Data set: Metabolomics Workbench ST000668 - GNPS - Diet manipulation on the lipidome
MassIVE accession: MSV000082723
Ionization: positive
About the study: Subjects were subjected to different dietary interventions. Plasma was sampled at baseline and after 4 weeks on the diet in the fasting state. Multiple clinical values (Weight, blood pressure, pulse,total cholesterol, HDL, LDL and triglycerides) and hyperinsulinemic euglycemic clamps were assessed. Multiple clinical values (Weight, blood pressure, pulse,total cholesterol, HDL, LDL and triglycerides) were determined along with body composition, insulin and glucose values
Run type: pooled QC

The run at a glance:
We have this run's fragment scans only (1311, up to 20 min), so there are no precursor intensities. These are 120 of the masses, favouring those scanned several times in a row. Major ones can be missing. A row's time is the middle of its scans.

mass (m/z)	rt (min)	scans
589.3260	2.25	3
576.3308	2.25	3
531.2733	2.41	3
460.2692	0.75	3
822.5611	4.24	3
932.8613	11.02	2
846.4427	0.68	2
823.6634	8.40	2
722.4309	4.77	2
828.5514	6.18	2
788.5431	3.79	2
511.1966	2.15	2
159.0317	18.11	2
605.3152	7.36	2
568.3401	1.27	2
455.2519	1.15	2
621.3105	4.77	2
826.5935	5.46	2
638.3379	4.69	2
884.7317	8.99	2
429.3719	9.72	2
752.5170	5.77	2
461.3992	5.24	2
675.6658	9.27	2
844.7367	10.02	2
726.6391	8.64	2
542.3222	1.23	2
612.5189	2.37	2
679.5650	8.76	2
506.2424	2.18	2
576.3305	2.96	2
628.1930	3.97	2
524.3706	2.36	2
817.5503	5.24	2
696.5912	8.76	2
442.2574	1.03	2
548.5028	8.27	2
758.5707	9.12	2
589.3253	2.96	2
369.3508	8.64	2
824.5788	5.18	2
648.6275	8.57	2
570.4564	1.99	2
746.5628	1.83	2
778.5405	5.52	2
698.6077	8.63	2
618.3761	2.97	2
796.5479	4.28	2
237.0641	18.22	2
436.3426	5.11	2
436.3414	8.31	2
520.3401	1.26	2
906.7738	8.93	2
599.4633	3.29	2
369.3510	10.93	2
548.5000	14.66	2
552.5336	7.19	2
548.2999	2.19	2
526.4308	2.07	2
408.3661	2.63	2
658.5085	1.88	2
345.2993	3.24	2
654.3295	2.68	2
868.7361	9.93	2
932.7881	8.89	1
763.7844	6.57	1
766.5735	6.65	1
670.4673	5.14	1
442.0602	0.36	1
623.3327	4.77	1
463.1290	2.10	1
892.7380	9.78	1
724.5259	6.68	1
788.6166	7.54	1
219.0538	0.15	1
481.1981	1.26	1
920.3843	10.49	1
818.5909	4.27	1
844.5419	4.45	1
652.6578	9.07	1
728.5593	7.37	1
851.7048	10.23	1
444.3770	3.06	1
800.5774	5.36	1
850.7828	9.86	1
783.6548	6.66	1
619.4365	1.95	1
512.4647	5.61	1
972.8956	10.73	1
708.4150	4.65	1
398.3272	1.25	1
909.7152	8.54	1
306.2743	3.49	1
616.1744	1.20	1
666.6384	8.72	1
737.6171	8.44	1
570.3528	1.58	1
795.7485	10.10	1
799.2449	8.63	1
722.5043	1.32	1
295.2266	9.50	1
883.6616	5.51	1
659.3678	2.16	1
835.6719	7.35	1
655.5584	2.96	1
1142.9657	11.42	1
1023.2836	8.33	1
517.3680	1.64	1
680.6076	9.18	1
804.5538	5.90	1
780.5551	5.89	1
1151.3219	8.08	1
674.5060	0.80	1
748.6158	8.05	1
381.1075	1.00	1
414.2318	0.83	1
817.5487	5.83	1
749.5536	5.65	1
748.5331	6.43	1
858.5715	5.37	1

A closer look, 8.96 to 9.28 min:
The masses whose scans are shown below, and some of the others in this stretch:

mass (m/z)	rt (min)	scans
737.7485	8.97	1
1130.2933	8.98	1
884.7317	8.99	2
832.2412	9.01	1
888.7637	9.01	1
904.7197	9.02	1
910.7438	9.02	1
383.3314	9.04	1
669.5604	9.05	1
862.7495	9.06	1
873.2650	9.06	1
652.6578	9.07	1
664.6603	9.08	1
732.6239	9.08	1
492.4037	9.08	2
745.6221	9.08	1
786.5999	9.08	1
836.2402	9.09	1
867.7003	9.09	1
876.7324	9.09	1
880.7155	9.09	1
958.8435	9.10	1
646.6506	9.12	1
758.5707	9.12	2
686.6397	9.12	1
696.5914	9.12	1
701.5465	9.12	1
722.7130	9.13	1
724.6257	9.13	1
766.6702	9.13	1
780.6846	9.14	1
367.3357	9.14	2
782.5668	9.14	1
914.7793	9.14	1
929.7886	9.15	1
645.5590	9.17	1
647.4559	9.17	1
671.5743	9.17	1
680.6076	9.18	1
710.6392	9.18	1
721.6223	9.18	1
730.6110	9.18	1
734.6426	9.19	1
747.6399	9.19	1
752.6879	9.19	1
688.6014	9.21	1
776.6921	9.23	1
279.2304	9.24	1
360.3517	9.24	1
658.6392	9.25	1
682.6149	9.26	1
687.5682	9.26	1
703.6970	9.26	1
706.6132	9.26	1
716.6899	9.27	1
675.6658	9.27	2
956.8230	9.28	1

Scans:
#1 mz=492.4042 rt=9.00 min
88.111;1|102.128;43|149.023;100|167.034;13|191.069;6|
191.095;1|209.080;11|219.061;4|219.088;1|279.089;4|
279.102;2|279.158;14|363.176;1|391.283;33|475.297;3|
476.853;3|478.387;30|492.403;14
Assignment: Ion formula C30H54NO4+; adduct and structure open. Estimated probability 0.93.
Assigned peaks:
  m/z 492.403 C30H54NO4+ precursor
  m/z 478.387 C29H52NO4+ (CH2 lost)
  m/z 391.283 C24H39O4+
  m/z 279.158 C16H23O4+
  m/z 209.080 C11H13O4+
  m/z 191.069 C11H11O3+
  m/z 167.034 C8H7O4+
  m/z 149.023 C8H5O3+
  m/z 102.128 C6H16N+

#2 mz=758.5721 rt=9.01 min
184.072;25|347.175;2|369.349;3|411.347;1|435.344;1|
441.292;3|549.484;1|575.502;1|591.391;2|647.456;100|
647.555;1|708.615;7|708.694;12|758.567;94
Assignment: Ion formula C42H81NO8P+; adduct and structure open. This scan alone may not settle the call.

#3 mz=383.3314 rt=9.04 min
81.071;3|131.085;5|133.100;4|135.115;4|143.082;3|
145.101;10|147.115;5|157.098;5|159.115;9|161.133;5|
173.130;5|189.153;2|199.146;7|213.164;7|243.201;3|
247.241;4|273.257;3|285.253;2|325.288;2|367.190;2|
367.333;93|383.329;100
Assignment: Ion formula C27H43O+; adduct and structure open.

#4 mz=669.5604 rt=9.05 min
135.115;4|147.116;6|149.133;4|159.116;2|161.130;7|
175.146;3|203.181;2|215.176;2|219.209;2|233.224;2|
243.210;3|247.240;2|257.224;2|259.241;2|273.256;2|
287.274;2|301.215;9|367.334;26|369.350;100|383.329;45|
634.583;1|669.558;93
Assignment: Likely formula C47H72O2 ([M+H]+, ion C47H73O2+). Estimated probability 0.75.
Ranked candidates for C47H72O2 [M+H]+:
  CC(C=CC1=C(C)CCCC1(C)C)=CC=CC(C)=CC(=O)OC1CCC2(C)C(=CCC3C2CCC2(C)C(C(C)CCCC(C)C)CCC32)C1: 26%
  CC(C=CC1=C(C)CCCC1(C)C)=CC=CC(C)=CC(=O)OC1CCC2(C)C(=CCC3C4CC(C(C)CCCC(C)C)CC4(C)CCC32)C1: 11%
  not listed: 63%
Assigned peaks:
  m/z 669.558 C47H73O2+ precursor
  m/z 383.329 C27H43O+
  m/z 369.350 C27H45+
  m/z 367.334 C27H43+
  m/z 301.215 C20H29O2+
  m/z 147.116 C11H15+

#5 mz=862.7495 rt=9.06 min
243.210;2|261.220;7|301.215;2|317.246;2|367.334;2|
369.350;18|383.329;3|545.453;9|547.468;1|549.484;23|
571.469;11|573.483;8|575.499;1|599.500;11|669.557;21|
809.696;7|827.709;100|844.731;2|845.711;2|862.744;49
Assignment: Likely formula C53H96O7 ([M+NH4]+, ion C53H100NO7+). Estimated probability 0.92.
Assigned peaks:
  m/z 862.744 C53H100NO7+ precursor
  m/z 827.709 C53H95O6+ (H2O + NH3 lost)
  m/z 809.696 C53H93O5+ (2 H2O + NH3 lost)
  m/z 573.483 C37H65O4+
  m/z 549.484 C35H65O4+
  m/z 545.453 C35H61O4+
  m/z 369.350 C27H45+
  m/z 261.220 C18H29O+

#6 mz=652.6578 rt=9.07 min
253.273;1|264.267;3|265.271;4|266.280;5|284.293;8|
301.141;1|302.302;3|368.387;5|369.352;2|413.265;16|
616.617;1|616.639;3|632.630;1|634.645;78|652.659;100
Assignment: C42H85NO3, [M+H]+: Cer 42:0;O2 or an isomer (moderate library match). Sum composition; the individual chains are not resolved. Belongs to ceramide.
Assigned peaks:
  m/z 652.659 C42H86NO3+ precursor
  m/z 634.645 C42H84NO2+ (H2O lost)
  m/z 616.639 C42H82NO+ (2 H2O lost)
  m/z 368.387 C24H50NO+
  m/z 284.293 C18H38NO+

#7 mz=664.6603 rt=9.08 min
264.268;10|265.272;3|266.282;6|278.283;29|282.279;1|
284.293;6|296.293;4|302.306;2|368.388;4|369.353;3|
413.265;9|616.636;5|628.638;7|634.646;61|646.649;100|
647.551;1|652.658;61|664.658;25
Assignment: Ion formula C43H86NO3+; adduct and structure open. Estimated probability 1.00. Likely class: Sphingolipids.
Assigned peaks:
  m/z 664.658 C43H86NO3+ precursor
  m/z 646.649 C43H84NO2+ (H2O lost)
  m/z 634.646 C42H84NO2+ (CH2O lost)
  m/z 628.638 C43H82NO+ (2 H2O lost)
  m/z 616.636 C42H82NO+ (CH4O2 lost)
  m/z 368.388 C24H50NO+
  m/z 284.293 C18H38NO+
  m/z 278.283 C19H36N+
  m/z 266.282 C18H36N+
  m/z 264.268 C18H34N+

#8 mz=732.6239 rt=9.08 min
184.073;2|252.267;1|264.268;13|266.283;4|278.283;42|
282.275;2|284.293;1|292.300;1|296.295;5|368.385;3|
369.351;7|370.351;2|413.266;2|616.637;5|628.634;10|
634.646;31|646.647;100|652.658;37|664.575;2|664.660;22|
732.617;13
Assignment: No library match. Formula: undetermined. Precursor loses HPO3 to 652.658, H3PO4 to 634.646.

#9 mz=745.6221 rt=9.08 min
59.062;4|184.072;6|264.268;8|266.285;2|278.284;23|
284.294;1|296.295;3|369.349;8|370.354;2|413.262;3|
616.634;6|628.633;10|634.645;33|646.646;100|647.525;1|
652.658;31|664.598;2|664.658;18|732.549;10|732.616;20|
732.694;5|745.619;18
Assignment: Tentative composition C42H86N2O6P+. This scan alone may not settle the call.

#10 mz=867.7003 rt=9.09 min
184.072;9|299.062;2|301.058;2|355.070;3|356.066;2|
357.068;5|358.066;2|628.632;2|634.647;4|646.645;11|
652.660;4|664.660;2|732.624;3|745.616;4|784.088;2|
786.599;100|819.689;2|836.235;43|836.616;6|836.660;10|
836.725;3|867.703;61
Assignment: Comes out with scan 5, and the two masses fit one molecule, C53H96O7, as [M+NH4]+ there and [M+Na]+ here. That would make the ion C53H96NaO7+.

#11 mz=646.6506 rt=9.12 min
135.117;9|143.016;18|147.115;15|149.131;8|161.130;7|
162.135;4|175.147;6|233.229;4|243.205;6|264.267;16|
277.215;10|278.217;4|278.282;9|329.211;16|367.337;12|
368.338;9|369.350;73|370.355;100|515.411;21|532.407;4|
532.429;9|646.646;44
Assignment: Tentative composition C43H84NO2+. Another ion of the same compound would help confirm this. Some main peaks are unassigned, so the spectrum may be mixed.

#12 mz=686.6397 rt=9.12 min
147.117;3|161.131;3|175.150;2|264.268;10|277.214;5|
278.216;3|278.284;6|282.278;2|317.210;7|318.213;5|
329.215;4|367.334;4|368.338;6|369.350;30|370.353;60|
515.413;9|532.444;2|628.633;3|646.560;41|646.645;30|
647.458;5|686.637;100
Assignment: Ion formula C43H85NNaO3+; adduct and structure open. Another ion of the same compound would help confirm this.

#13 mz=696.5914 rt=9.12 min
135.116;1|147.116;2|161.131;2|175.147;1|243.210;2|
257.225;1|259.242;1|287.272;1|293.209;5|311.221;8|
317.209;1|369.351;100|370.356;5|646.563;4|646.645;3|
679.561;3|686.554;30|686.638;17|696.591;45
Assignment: Likely formula C45H74O4 ([M+NH4]+, ion C45H78NO4+). Estimated probability 0.94. Likely class: Steroids and steroid derivatives.
Assigned peaks:
  m/z 696.591 C45H78NO4+ precursor
  m/z 369.351 C27H45+
  m/z 311.221 C18H31O4+
  m/z 293.209 C18H29O3+

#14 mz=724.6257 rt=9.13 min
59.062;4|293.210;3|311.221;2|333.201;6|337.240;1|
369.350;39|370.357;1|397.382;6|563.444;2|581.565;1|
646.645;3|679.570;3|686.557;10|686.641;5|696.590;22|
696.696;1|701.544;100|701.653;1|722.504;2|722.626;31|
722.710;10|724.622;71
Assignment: Tentative composition C47H82NO4+. Some main peaks are unassigned, so the spectrum may be mixed.

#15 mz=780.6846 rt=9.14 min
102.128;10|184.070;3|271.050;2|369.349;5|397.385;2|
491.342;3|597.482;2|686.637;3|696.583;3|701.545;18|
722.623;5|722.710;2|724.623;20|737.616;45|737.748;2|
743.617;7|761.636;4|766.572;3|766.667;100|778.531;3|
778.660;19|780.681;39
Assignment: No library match. Formula: undetermined. Precursor loses C4H8 to 724.623. Small ions: 102.128 C6H16N+.

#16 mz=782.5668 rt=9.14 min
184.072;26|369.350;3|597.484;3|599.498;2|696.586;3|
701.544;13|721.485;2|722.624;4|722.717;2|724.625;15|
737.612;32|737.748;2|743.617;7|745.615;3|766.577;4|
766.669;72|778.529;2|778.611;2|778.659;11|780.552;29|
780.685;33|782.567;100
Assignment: Tentative composition C44H81NO8P+.

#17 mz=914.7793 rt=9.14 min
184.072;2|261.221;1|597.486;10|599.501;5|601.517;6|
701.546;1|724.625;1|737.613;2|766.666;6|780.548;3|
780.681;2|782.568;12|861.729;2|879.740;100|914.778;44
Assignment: Tentative composition C57H104NO7+.
Assigned peaks:
  m/z 914.778 C57H104NO7+ precursor
  m/z 879.740 C57H99O6+ (H2O + NH3 lost)
  m/z 766.666 C50H88NO4+
  m/z 601.517 C39H69O4+
  m/z 599.501 C39H67O4+
  m/z 597.486 C39H65O4+

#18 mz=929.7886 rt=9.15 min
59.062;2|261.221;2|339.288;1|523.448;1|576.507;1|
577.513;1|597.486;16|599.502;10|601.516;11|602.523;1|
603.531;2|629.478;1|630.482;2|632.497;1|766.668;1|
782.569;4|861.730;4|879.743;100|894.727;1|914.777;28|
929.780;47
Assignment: Tentative composition C57H105N2O7+. Another ion of the same compound would help confirm this.

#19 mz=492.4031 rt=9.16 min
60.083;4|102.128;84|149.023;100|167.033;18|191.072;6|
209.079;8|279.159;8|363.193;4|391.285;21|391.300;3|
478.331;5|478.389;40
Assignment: Ion formula C30H54NO4+; adduct and structure open. Estimated probability 0.93.
Assigned peaks:
  m/z 478.389 C29H52NO4+ (CH2 lost)
  m/z 391.285 C24H39O4+
  m/z 279.159 C16H23O4+
  m/z 209.079 C11H13O4+
  m/z 167.033 C8H7O4+
  m/z 149.023 C8H5O3+
  m/z 102.128 C6H16N+

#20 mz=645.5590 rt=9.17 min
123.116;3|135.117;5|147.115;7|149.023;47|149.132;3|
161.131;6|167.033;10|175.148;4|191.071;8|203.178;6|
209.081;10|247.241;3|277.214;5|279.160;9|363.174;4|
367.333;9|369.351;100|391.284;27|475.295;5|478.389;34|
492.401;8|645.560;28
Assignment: A weak lead: CE 18:4, C45H72O2, [M+H]+.

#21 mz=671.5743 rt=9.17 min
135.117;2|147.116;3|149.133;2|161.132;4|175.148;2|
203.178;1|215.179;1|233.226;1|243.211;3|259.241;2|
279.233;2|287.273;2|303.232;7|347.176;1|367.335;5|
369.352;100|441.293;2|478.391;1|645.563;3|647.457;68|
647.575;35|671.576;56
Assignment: A weak lead: CE 20:5, C47H74O2, [M+H]+.

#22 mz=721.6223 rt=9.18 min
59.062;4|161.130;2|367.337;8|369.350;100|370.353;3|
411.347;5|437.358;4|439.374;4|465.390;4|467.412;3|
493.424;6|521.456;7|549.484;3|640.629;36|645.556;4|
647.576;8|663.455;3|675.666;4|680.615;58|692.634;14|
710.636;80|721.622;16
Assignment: Tentative composition C47H81N2O3+. Another ion of the same compound would help confirm this. Estimated probability 0.52.
Assigned peaks:
  m/z 721.622 C47H81N2O3+ precursor
  m/z 680.615 C45H80N2O2+•
  m/z 647.576 C45H75O2+ (C2H6N2O lost)
  m/z 369.350 C27H45+
  m/z 367.337 C27H43+

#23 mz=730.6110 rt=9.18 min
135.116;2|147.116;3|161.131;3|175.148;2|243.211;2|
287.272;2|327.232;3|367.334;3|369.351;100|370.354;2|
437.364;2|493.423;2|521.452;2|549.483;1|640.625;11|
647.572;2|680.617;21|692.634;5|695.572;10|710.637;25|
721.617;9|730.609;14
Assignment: A weak lead: CE 22:6;O, C49H76O3, [M+NH4]+. Estimated probability 0.65.
Assigned peaks:
  m/z 730.609 C49H80NO3+ precursor
  m/z 695.572 C49H75O2+ (H2O + NH3 lost)
  m/z 369.351 C27H45+

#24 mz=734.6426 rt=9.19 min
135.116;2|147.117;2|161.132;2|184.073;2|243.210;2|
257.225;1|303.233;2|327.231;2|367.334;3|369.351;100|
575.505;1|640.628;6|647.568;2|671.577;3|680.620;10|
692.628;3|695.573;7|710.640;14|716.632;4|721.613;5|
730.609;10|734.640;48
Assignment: A weak lead: CE 22:4;O, C49H80O3, [M+NH4]+. Estimated probability 0.56.
Assigned peaks:
  m/z 734.640 C49H84NO3+ precursor
  m/z 716.632 C49H82NO2+ (H2O lost)
  m/z 369.351 C27H45+

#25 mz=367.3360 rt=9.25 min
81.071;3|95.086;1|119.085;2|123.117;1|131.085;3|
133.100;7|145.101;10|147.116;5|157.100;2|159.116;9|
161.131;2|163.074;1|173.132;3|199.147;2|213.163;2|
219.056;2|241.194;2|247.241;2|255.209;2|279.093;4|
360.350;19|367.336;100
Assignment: Ion formula C27H43+; adduct and structure open. This scan alone may not settle the call. Estimated probability 0.92.
Assigned peaks:
  m/z 367.336 C27H43+ precursor
  m/z 255.209 C19H27+
  m/z 247.241 C18H31+
  m/z 241.194 C18H25+
  m/z 213.163 C16H21+
  m/z 199.147 C15H19+
  m/z 173.132 C13H17+
  m/z 161.131 C12H17+
  m/z 159.116 C12H15+
  m/z 157.100 C12H13+
  m/z 147.116 C11H15+
  m/z 145.101 C11H13+
  m/z 133.100 C10H13+
  m/z 131.085 C10H11+
  m/z 123.117 C9H15+
  m/z 119.085 C9H11+
  m/z 95.086 C7H11+

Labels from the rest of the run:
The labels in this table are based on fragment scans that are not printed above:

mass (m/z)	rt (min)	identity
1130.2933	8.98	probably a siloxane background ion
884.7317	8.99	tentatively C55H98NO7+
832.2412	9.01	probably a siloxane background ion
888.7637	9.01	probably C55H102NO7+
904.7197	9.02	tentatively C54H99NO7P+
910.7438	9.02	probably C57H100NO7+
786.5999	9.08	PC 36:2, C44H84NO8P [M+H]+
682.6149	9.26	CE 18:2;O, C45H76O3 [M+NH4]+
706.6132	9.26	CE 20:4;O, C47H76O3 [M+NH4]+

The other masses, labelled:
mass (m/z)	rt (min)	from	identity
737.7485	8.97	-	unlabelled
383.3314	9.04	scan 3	probably C27H43O+
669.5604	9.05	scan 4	probably C47H72O2 [M+H]+
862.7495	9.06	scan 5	probably C53H96O7 [M+NH4]+
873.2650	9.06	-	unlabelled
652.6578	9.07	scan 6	tentatively Cer 42:0;O2 or an isomer, C42H85NO3 [M+H]+
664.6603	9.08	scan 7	C43H86NO3+
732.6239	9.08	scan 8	unlabelled
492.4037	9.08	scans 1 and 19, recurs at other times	C30H54NO4+ (perhaps background, or a peak's tail)
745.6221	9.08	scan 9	tentatively C42H86N2O6P+
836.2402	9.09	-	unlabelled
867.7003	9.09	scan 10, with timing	probably [M+Na]+ of the molecule that gives 862.7495 (C53H96O7)
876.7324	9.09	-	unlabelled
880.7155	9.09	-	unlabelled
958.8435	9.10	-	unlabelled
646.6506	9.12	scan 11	tentatively C43H84NO2+ (the spectrum may be mixed)
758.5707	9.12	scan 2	probably C42H81NO8P+
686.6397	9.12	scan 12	probably C43H85NNaO3+
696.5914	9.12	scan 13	probably C45H74O4 [M+NH4]+
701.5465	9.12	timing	probably [M+Na]+ of the molecule that gives 696.5914 (C45H74O4)
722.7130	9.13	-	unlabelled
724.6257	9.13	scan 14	tentatively C47H82NO4+ (the spectrum may be mixed)
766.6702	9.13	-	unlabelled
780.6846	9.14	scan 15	unlabelled
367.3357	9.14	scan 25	probably C27H43+
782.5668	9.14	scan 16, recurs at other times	tentatively C44H81NO8P+ (perhaps background, or a peak's tail)
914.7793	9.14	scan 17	tentatively C57H104NO7+
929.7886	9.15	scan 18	tentatively C57H105N2O7+
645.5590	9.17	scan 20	tentatively CE 18:4, C45H72O2 [M+H]+
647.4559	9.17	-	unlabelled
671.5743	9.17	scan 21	tentatively CE 20:5, C47H74O2 [M+H]+
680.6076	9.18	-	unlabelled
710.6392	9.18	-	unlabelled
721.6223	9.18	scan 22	tentatively C47H81N2O3+
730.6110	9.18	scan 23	tentatively CE 22:6;O, C49H76O3 [M+NH4]+
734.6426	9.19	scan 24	tentatively CE 22:4;O, C49H80O3 [M+NH4]+
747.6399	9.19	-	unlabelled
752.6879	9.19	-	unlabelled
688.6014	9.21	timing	probably [M+NH4]+ of the molecule that gives 671.5743 (tentatively CE 20:5)
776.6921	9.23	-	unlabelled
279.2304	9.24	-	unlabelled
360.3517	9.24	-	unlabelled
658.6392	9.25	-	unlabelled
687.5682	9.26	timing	probably [M+Na]+ of the molecule that gives 682.6149 (CE 18:2;O)
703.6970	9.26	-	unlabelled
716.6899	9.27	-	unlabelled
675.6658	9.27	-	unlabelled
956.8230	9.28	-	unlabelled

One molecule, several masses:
- At 9.06 min, 2 masses probably come from one molecule, C53H96O7: 862.7495 [M+NH4]+ and 867.7003 [M+Na]+.
- At 9.12 min, 2 masses probably come from one molecule, C45H74O4: 696.5914 [M+NH4]+ and 701.5465 [M+Na]+.
- At 9.17 min, 2 masses probably come from one molecule, tentatively CE 20:5 (C47H74O2): 671.5743 [M+H]+ and 688.6014 [M+NH4]+.
- At 9.26 min, 2 masses probably come from one molecule, CE 18:2;O (C45H76O3): 682.6149 [M+NH4]+ and 687.5682 [M+Na]+.